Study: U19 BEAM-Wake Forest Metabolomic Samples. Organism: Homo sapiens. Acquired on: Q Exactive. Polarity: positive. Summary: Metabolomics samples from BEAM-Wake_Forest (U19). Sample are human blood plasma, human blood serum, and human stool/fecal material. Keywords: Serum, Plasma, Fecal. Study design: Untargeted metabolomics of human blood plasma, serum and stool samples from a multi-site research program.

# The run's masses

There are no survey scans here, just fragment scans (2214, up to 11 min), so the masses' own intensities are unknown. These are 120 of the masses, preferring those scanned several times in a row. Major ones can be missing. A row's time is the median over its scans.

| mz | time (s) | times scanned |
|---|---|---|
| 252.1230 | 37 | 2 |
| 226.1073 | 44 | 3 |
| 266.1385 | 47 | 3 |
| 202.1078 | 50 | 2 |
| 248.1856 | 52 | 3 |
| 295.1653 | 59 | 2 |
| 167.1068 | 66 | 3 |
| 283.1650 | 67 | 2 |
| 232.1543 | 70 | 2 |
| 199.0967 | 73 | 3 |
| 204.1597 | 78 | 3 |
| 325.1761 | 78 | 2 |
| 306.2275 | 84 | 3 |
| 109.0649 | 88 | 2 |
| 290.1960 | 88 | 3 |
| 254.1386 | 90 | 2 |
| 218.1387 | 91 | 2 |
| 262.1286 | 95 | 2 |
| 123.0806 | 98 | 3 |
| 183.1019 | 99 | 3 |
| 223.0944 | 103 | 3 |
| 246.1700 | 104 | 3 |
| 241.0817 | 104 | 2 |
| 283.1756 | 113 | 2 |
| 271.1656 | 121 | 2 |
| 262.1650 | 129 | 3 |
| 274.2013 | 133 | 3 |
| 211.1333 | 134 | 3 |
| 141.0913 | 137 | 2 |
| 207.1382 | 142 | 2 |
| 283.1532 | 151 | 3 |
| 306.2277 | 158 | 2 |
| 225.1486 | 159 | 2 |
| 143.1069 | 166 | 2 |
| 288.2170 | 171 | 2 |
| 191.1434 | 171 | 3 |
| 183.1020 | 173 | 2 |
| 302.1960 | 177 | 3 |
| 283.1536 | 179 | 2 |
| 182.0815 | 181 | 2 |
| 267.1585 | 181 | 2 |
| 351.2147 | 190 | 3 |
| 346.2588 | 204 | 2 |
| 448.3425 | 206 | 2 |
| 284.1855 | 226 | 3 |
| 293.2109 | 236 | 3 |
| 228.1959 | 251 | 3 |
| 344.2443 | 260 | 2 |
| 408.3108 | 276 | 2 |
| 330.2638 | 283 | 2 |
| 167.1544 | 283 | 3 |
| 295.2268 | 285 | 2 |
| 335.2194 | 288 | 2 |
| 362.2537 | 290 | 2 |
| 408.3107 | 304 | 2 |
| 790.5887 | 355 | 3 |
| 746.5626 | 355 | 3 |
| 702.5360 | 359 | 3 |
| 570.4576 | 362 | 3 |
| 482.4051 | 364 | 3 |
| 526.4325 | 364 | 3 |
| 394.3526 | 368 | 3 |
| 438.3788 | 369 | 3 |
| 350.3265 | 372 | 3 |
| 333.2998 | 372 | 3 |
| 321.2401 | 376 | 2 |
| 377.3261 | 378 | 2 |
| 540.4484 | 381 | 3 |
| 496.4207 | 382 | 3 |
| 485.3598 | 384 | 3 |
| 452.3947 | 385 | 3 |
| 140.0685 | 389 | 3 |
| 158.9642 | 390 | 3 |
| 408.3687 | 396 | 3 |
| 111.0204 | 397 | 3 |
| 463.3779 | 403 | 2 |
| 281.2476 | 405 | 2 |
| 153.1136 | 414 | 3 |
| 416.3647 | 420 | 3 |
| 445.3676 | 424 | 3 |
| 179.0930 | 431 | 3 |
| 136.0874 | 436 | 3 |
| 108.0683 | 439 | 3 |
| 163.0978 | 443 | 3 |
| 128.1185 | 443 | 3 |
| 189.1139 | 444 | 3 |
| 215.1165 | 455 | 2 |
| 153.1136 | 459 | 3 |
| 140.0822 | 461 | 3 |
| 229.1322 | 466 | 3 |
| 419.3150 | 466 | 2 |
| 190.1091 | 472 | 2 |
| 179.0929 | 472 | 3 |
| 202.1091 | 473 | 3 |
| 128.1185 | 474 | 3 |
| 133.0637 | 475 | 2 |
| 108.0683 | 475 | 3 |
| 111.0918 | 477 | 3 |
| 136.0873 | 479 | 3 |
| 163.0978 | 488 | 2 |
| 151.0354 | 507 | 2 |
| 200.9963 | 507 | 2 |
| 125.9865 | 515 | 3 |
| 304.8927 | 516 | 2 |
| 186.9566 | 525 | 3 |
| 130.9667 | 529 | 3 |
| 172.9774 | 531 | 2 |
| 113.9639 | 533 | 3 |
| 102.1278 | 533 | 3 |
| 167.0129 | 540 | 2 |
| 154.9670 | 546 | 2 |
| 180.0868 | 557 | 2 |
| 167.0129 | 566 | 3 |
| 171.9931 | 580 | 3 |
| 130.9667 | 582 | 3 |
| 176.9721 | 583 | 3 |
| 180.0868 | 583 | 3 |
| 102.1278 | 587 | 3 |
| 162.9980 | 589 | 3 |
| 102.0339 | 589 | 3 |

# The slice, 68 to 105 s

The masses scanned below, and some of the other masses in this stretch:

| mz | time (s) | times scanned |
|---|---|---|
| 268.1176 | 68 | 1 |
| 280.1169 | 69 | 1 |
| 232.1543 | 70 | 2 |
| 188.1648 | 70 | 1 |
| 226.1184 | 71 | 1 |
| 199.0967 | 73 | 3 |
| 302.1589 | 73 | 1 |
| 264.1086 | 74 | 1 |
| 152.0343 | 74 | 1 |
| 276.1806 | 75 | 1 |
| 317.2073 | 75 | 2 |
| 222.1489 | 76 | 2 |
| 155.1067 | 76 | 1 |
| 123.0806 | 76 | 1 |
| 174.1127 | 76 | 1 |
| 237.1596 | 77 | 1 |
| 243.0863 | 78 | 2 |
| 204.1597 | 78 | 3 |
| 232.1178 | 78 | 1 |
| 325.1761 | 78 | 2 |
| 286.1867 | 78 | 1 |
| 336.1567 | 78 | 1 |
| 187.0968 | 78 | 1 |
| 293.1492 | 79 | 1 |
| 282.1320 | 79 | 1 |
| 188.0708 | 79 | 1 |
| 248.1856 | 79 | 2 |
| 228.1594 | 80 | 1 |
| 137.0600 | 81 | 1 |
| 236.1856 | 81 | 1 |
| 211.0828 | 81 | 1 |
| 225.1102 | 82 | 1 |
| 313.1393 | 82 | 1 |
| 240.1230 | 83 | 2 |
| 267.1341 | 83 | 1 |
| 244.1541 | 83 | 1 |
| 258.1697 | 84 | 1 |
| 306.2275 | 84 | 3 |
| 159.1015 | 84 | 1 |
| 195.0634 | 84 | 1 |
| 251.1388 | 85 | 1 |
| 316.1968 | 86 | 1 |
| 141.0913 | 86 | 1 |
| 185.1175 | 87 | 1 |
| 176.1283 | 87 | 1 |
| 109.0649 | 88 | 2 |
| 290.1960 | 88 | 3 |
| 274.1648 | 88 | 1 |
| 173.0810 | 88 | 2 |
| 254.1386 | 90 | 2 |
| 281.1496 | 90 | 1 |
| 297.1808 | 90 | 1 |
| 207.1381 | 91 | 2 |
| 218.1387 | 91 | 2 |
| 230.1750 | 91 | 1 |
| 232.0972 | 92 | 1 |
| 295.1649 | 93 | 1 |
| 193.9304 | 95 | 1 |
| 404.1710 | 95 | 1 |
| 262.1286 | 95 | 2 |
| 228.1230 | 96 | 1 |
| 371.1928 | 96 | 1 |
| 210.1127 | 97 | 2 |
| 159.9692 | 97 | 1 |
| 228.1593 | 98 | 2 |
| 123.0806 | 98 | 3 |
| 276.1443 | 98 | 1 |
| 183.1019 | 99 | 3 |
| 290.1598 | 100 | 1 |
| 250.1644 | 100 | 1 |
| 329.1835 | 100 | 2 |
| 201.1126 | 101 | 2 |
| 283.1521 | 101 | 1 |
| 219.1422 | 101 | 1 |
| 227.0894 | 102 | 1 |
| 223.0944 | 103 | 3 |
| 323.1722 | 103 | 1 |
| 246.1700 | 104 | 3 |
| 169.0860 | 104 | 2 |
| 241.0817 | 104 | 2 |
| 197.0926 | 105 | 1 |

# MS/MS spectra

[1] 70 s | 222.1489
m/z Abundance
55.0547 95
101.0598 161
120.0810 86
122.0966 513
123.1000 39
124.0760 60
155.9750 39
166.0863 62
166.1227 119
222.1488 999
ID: Ion formula probably C13H20NO2+.
Annotated peaks: 55.0547: C4H7+; 101.0598: C5H9O2+; 120.0810: C8H10N+; 122.0966: C8H12N+; 124.0760: C7H10NO+ loss of C6H10O; 166.0863: C9H12NO2+ loss of C4H8; 166.1227: C10H16NO+ loss of C3H4O; 222.1488: C13H20NO2+ precursor

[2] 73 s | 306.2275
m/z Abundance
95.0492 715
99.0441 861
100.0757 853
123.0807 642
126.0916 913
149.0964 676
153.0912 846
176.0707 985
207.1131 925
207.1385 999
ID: Ion formula probably C15H32NO5+. This ion alone may not settle the call.
Annotated peaks: 95.0492: C6H7O+; 99.0441: C5H7O2+; 100.0757: C5H10NO+; 123.0807: C8H11O+; 126.0916: C7H12NO+; 149.0964: C10H13O+; 153.0912: C9H13O2+; 207.1385: C13H19O2+

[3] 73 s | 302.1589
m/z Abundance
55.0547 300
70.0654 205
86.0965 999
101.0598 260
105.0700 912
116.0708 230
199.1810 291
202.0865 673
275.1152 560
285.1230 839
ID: Ion formula probably C14H24NO6+. A better scan would help confirm this.
Annotated peaks: 55.0547: C4H7+; 70.0654: C4H8N+; 86.0965: C5H12N+; 101.0598: C5H9O2+; 105.0700: C8H9+; 116.0708: C5H10NO2+; 202.0865: C12H12NO2+

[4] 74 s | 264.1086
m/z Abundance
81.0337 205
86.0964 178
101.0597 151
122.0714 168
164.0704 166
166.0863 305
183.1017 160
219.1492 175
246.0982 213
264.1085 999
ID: Ion C11H14N5O3+, likely [M+H]+ of C11H13N5O3; structure open. A better scan would help confirm this.
Annotated peaks: 81.0337: C5H5O+; 101.0597: C5H9O2+; 122.0714: C6H8N3+; 164.0704: C9H10NO2+; 166.0863: C9H12NO2+ loss of C2H2N4O; 246.0982: C11H12N5O2+ loss of H2O; 264.1085: C11H14N5O3+ precursor

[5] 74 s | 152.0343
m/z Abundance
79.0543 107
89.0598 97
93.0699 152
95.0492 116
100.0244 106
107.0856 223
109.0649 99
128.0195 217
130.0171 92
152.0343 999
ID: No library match. No confident formula. Fragments with one fitting formula: 89.0598 C4H9O2+.

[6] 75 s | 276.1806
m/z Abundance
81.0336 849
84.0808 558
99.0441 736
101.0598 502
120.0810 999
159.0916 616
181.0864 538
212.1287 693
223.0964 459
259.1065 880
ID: A weak lead: CAR 6:0;O, C13H25NO5, [M+H]+. A better scan would help confirm this.
Annotated peaks: 81.0336: C5H5O+; 84.0808: C5H10N+; 99.0441: C5H7O2+; 101.0598: C5H9O2+; 120.0810: C8H10N+; 181.0864: C10H13O3+; 212.1287: C11H18NO3+

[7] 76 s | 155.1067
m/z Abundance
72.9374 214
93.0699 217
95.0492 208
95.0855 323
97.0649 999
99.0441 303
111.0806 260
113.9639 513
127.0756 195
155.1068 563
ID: Ion C9H15O2+, likely [M+H]+ of C9H14O2; structure open.
Annotated peaks: 93.0699: C7H9+ loss of C2H6O2; 95.0492: C6H7O+ loss of C3H8O; 95.0855: C7H11+ loss of C2H4O2; 97.0649: C6H9O+ loss of C3H6O; 99.0441: C5H7O2+ loss of C4H8; 111.0806: C7H11O+ loss of C2H4O; 127.0756: C7H11O2+ loss of C2H4; 155.1068: C9H15O2+ precursor

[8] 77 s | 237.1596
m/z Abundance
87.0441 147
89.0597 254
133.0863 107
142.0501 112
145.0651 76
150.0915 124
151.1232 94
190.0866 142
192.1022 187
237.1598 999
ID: Ion C13H21N2O2+, likely [M+NH4]+ of C13H17NO2; structure open.
Annotated peaks: 87.0441: C4H7O2+; 145.0651: C10H9O+; 150.0915: C9H12NO+ loss of C4H9NO; 151.1232: C9H15N2+ loss of C4H6O2; 192.1022: C11H14NO2+ loss of C2H7N; 237.1598: C13H21N2O2+ precursor

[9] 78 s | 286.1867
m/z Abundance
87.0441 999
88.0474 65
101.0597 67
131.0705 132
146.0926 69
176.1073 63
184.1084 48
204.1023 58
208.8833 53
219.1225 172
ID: Ion formula probably C11H28NO7+. A better scan would help confirm this.
Annotated peaks: 87.0441: C4H7O2+; 101.0597: C5H9O2+; 131.0705: C6H11O3+; 219.1225: C10H19O5+
Possible structures for C11H24O7 [M+NH4]+ (probability): COC(O)COCCOCCOCCOCCO, p=10%; something else, p=90%

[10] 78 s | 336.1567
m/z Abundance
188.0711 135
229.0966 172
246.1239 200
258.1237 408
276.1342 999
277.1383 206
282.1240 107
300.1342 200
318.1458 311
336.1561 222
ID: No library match. No confident formula. Losses from the precursor: H2O to 318.1458.

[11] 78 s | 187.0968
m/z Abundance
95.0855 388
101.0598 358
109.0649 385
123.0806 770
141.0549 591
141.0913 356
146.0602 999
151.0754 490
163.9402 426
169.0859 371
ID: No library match. No confident formula. Losses from the precursor: H2O to 169.0859, 2 H2O to 151.0754, C2H6O to 141.0549, CH2O2 + H2O to 123.0806. Fragments with one fitting formula: 141.0913 C8H13O2+, 141.0549 C7H9O3+, 123.0806 C8H11O+, 109.0649 C7H9O+, 101.0598 C5H9O2+, 95.0855 C7H11+.

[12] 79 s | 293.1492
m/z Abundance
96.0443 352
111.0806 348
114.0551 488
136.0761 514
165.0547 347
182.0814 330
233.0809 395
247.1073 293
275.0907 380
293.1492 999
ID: Ion formula probably C15H21N2O4+. A better scan would help confirm this.
Annotated peaks: 96.0443: C5H6NO+; 111.0806: C7H11O+; 114.0551: C5H8NO2+; 136.0761: C8H10NO+; 165.0547: C9H9O3+; 182.0814: C9H12NO3+; 233.0809: C13H13O4+ loss of C2H8N2; 247.1073: C13H15N2O3+ loss of C2H6O; 293.1492: C15H21N2O4+ precursor

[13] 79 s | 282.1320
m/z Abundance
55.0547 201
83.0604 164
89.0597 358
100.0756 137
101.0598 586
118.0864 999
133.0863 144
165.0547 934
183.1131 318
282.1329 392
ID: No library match. No confident formula. Fragments with one fitting formula: 133.0863 C6H13O3+, 118.0864 C5H12NO2+, 101.0598 C5H9O2+, 100.0756 C5H10NO+, 89.0597 C4H9O2+, 83.0604 C4H7N2+, 55.0547 C4H7+.

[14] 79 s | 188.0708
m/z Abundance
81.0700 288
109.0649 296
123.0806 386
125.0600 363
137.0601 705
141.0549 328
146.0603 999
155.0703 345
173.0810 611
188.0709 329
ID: Composition C11H10NO2+; not identified further.

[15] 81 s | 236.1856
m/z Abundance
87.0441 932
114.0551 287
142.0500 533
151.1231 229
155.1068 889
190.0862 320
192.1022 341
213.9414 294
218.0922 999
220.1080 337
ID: Ion formula probably C11H26NO4+. A better scan would help confirm this.

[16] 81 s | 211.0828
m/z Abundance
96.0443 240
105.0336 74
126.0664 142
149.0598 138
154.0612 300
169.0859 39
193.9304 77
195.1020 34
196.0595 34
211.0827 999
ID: Ion C8H11N4O3+, likely [M+H]+ of C8H10N4O3; structure open.
Annotated peaks: 96.0443: C5H6NO+; 126.0664: C5H8N3O+ loss of C3H3NO2; 154.0612: C6H8N3O2+ loss of C2H3NO; 196.0595: C7H8N4O3+•; 211.0827: C8H11N4O3+ precursor
Possible structures for C8H10N4O3 [M+H]+ (probability): 1,3,7-trimethyluric acid, Cn1c(=O)c2c(nc(O)n2C)n(C)c1=O, p=42%; 1,7,9-trimethyl-3H-purine-2,6,8-trione, Cn1c(=O)[nH]c2c(c1=O)n(C)c(=O)n2C, p=12%; 1,3,9-trimethyluric acid, Cn1c(=O)c2[nH]c(=O)n(C)c2n(C)c1=O, p=10%; something else, p=36%

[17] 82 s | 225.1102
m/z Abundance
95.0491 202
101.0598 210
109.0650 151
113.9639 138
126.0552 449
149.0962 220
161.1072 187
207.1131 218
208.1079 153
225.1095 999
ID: Ion C10H18NaO4+, likely [M+Na]+ of C10H18O4; structure open. A better scan would help confirm this.
Annotated peaks: 95.0491: C6H7O+; 101.0598: C5H9O2+; 109.0650: C7H9O+; 149.0962: C10H13O+; 225.1095: C10H18NaO4+ precursor

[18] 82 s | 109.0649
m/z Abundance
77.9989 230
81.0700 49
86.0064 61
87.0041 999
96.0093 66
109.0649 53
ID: Composition C7H9O+; not identified further. May be an in-source fragment. Some main peaks are unassigned, so the spectrum may be mixed.

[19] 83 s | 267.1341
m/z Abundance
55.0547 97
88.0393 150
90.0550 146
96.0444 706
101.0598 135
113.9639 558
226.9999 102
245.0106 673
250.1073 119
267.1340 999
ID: Ion C13H19N2O4+, likely [M+H]+ of C13H18N2O4; structure open. A better scan would help confirm this.
Annotated peaks: 55.0547: C4H7+; 88.0393: C3H6NO2+; 90.0550: C3H8NO2+; 96.0444: C5H6NO+; 101.0598: C5H9O2+; 250.1073: C13H16NO4+ loss of NH3; 267.1340: C13H19N2O4+ precursor

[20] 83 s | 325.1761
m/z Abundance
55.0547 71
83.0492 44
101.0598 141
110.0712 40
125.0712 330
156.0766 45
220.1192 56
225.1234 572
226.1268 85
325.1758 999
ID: Ion C16H25N2O5+, likely [M+H]+ of C16H24N2O5; structure open. A better scan would help confirm this.
Annotated peaks: 55.0547: C4H7+; 83.0492: C5H7O+; 101.0598: C5H9O2+; 125.0712: C6H9N2O+; 220.1192: C9H18NO5+; 225.1234: C11H17N2O3+; 325.1758: C16H25N2O5+ precursor

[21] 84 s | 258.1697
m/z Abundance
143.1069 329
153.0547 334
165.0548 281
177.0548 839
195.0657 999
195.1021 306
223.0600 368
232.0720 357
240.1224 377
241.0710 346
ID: Ion formula probably C13H24NO4+. A better scan would help confirm this.
Annotated peaks: 143.1069: C8H15O2+; 195.1021: C11H15O3+

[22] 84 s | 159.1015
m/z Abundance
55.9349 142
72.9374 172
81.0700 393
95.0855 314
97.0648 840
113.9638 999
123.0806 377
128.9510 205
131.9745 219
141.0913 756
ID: Ion C8H15O3+, likely [M+H]+ of C8H14O3; structure open.
Annotated peaks: 81.0700: C6H9+ loss of C2H6O3; 95.0855: C7H11+ loss of CH2O2 + H2O; 97.0648: C6H9O+ loss of C2H6O2; 123.0806: C8H11O+ loss of 2 H2O; 141.0913: C8H13O2+ loss of H2O
Possible structures for C8H14O3 [M+H]+ (probability): 3-(oxan-2-yl)propanoic acid, O=C(O)CCC1CCCCO1, p=10%; something else, p=90%

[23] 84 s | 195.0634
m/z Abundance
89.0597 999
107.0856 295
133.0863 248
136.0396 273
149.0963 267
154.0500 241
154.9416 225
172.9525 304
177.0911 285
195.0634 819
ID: Ion formula probably C8H12NaO4+. This ion alone may not settle the call.

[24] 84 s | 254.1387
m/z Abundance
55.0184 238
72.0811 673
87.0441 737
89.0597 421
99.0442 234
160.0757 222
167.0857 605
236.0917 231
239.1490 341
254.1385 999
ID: Composition C13H20NO4+; not identified further.
Annotated peaks: 55.0184: C3H3O+; 87.0441: C4H7O2+; 89.0597: C4H9O2+; 99.0442: C5H7O2+; 160.0757: C10H10NO+; 254.1385: C13H20NO4+ precursor

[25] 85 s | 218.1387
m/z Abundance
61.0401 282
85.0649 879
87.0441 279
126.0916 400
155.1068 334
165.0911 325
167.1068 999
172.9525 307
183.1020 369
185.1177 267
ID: Composition C10H20NO4+; not identified further.
Annotated peaks: 85.0649: C5H9O+; 87.0441: C4H7O2+; 126.0916: C7H12NO+ loss of C3H8O3; 155.1068: C9H15O2+ loss of CH5NO2; 165.0911: C10H13O2+ loss of 2 H2O + NH3; 183.1020: C10H15O3+ loss of H2O + NH3

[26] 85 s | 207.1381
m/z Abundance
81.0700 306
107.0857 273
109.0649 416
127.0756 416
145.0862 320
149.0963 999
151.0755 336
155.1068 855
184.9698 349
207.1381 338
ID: Ion C13H19O2+, likely [M+H]+ of C13H18O2; structure open.
Annotated peaks: 81.0700: C6H9+; 107.0857: C8H11+; 109.0649: C7H9O+ loss of C6H10O; 127.0756: C7H11O2+ loss of C6H8; 149.0963: C10H13O+ loss of C3H6O; 151.0755: C9H11O2+ loss of C4H8; 155.1068: C9H15O2+ loss of C4H4; 207.1381: C13H19O2+ precursor

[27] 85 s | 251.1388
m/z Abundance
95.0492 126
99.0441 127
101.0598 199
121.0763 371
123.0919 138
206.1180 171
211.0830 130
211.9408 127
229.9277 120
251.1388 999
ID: Ion formula probably C13H19N2O3+.
Annotated peaks: 95.0492: C6H7O+; 99.0441: C5H7O2+; 101.0598: C5H9O2+; 121.0763: C7H9N2+; 123.0919: C7H11N2+; 206.1180: C12H16NO2+ loss of CH3NO; 251.1388: C13H19N2O3+ precursor

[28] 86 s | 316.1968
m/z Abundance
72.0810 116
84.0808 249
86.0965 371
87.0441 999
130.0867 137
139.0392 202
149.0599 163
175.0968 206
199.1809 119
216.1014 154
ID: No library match. No confident formula. Fragments with one fitting formula: 87.0441 C4H7O2+, 86.0965 C5H12N+, 84.0808 C5H10N+, 72.0810 C4H10N+.

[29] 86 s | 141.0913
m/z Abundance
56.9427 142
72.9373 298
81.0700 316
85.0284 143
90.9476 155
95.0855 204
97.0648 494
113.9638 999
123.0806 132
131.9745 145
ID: Comes out with scan 22, and together they fit one molecule, C8H14O3, as [M+H]+ there and [M+H-H2O]+ here. That would make the ion C8H13O2+.

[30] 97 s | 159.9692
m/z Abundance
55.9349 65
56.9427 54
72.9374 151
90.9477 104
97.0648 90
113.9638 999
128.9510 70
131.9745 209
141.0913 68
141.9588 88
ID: Reads as inorganic or metal-containing ion.

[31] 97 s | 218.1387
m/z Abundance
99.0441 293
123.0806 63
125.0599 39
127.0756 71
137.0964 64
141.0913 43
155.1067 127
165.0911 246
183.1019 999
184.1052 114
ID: Ion C10H20NO4+, likely [M+NH4]+ of C10H16O4; structure open.
Annotated peaks: 99.0441: C5H7O2+; 123.0806: C8H11O+; 127.0756: C7H11O2+ loss of C3H9NO2; 137.0964: C9H13O+; 141.0913: C8H13O2+ loss of C2H7NO2; 155.1067: C9H15O2+ loss of CH5NO2; 165.0911: C10H13O2+ loss of 2 H2O + NH3; 183.1019: C10H15O3+ loss of H2O + NH3
Possible structures for C10H16O4 [M+NH4]+ (probability): 6,9-dioxo-decanoic acid, CC(=O)CCC(=O)CCCCC(=O)O, p=18%; something else, p=82%

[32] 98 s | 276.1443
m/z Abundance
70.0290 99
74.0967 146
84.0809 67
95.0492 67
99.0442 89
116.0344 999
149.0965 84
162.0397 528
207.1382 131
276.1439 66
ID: Ion C12H22NO6+, likely [M+H]+ of C12H21NO6; structure open. A better scan would help confirm this.
Annotated peaks: 70.0290: C3H4NO+; 74.0967: C4H12N+; 84.0809: C5H10N+; 95.0492: C6H7O+; 99.0442: C5H7O2+; 116.0344: C4H6NO3+; 149.0965: C10H13O+; 162.0397: C5H8NO5+; 276.1439: C12H22NO6+ precursor

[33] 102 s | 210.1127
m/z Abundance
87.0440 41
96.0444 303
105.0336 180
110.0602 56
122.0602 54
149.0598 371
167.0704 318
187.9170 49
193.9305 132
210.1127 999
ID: Composition C11H16NO3+; not identified further.
Annotated peaks: 87.0440: C4H7O2+; 96.0444: C5H6NO+; 105.0336: C7H5O+; 110.0602: C6H8NO+; 122.0602: C7H8NO+ loss of C4H8O2; 149.0598: C9H9O2+ loss of C2H7NO; 167.0704: C9H11O3+ loss of C2H5N; 210.1127: C11H16NO3+ precursor

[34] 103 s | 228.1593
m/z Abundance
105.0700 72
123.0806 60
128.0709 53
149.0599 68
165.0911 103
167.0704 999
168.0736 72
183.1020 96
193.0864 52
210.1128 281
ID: Ion C12H22NO3+, likely [M+NH4]+ of C12H18O3; structure open. Some main peaks are unassigned, so the spectrum may be mixed.

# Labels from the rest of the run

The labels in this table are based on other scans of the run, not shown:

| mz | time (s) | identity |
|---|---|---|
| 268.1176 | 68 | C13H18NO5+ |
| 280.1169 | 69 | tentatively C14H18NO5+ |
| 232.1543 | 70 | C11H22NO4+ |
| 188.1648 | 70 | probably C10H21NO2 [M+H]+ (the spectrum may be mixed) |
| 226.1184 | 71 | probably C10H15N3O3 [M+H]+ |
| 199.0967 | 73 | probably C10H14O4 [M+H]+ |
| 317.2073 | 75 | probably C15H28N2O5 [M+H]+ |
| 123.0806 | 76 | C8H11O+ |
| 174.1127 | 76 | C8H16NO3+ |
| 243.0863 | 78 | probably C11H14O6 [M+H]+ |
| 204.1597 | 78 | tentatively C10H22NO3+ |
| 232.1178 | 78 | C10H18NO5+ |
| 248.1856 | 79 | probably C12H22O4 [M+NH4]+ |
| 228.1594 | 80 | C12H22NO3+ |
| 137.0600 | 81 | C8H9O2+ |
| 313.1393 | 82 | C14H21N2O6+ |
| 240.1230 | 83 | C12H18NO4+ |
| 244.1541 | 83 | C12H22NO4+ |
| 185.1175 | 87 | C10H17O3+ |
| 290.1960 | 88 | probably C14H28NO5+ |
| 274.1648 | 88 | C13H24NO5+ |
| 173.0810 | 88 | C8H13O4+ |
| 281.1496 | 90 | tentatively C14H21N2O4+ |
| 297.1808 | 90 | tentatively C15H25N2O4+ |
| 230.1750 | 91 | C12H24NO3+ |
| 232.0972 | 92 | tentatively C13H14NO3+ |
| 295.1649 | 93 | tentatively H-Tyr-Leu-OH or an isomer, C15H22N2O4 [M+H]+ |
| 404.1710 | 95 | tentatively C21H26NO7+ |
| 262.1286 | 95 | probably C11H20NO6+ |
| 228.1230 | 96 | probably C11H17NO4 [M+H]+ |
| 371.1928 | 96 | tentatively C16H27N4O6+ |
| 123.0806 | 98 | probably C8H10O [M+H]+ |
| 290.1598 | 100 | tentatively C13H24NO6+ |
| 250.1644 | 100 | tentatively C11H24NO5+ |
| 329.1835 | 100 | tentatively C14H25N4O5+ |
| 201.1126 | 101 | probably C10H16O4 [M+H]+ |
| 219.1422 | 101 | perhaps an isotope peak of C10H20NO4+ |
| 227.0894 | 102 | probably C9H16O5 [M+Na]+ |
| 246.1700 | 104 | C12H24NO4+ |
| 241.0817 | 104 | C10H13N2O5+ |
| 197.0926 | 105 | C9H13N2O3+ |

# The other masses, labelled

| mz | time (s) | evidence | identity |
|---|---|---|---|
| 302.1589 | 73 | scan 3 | tentatively C14H24NO6+ |
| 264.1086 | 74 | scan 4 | probably C11H13N5O3 [M+H]+ |
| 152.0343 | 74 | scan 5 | unassigned |
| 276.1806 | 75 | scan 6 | tentatively CAR 6:0;O, C13H25NO5 [M+H]+ |
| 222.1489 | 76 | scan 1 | tentatively C13H20NO2+ |
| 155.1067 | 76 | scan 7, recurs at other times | probably C9H14O2 [M+H]+ (perhaps background, or a peak's tail) |
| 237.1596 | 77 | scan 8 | probably C13H17NO2 [M+NH4]+ |
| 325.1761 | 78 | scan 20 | probably C16H24N2O5 [M+H]+ |
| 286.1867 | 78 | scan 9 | tentatively C11H28NO7+ |
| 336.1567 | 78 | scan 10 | unassigned |
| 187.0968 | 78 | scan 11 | unassigned |
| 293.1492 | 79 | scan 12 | tentatively C15H21N2O4+ |
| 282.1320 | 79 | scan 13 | unassigned |
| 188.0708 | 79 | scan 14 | probably C11H10NO2+ |
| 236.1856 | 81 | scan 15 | tentatively C11H26NO4+ |
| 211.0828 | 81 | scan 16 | probably C8H10N4O3 [M+H]+ |
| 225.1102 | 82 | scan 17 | probably C10H18O4 [M+Na]+ |
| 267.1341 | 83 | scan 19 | probably C13H18N2O4 [M+H]+ |
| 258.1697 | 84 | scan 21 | tentatively C13H24NO4+ |
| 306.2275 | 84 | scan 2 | tentatively C15H32NO5+ |
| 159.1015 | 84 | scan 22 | probably C8H14O3 [M+H]+ |
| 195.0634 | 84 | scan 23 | tentatively C8H12NaO4+ |
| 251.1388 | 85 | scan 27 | tentatively C13H19N2O3+ |
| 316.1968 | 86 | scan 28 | unassigned |
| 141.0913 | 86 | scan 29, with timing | probably [M+H-H2O]+ of the molecule that gives 159.1015 (C8H14O3) |
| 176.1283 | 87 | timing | probably [M+NH4]+ of the molecule that gives 159.1015 (C8H14O3) |
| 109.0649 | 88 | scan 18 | probably C7H9O+ (the spectrum may be mixed) |
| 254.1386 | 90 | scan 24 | C13H20NO4+ |
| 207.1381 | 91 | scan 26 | probably C13H18O2 [M+H]+ |
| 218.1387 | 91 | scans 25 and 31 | probably C10H16O4 [M+NH4]+ |
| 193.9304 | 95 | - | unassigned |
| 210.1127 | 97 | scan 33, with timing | probably [M+H-H2O]+ of the molecule that gives 228.1230 (C11H17NO4) |
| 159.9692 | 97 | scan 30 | probably an inorganic or metal-containing ion |
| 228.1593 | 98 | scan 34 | probably C12H18O3 [M+NH4]+ (the spectrum may be mixed) |
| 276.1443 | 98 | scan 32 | probably C12H21NO6 [M+H]+ |
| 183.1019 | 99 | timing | probably [M+H-H2O]+ of the molecule that gives 201.1126 (C10H16O4) |
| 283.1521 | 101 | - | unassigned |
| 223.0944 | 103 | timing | probably [M+Na]+ of the molecule that gives 201.1126 (C10H16O4) |
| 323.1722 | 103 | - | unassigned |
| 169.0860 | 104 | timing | probably [M+H-2H2O]+ of the molecule that gives 227.0894 (C9H16O5) |

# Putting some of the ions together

- At 84 s, 3 masses probably come from one molecule, C8H14O3: 159.1015 [M+H]+, 176.1283 [M+NH4]+ and 141.0913 [M+H-H2O]+.
- At 96 s, 2 masses probably come from one molecule, C11H17NO4: 228.1230 [M+H]+ and 210.1127 [M+H-H2O]+.
- At 101 s, 3 masses probably come from one molecule, C10H16O4: 201.1126 [M+H]+, 223.0944 [M+Na]+ and 183.1019 [M+H-H2O]+.
- At 102 s, 2 masses probably come from one molecule, C9H16O5: 227.0894 [M+Na]+ and 169.0860 [M+H-2H2O]+.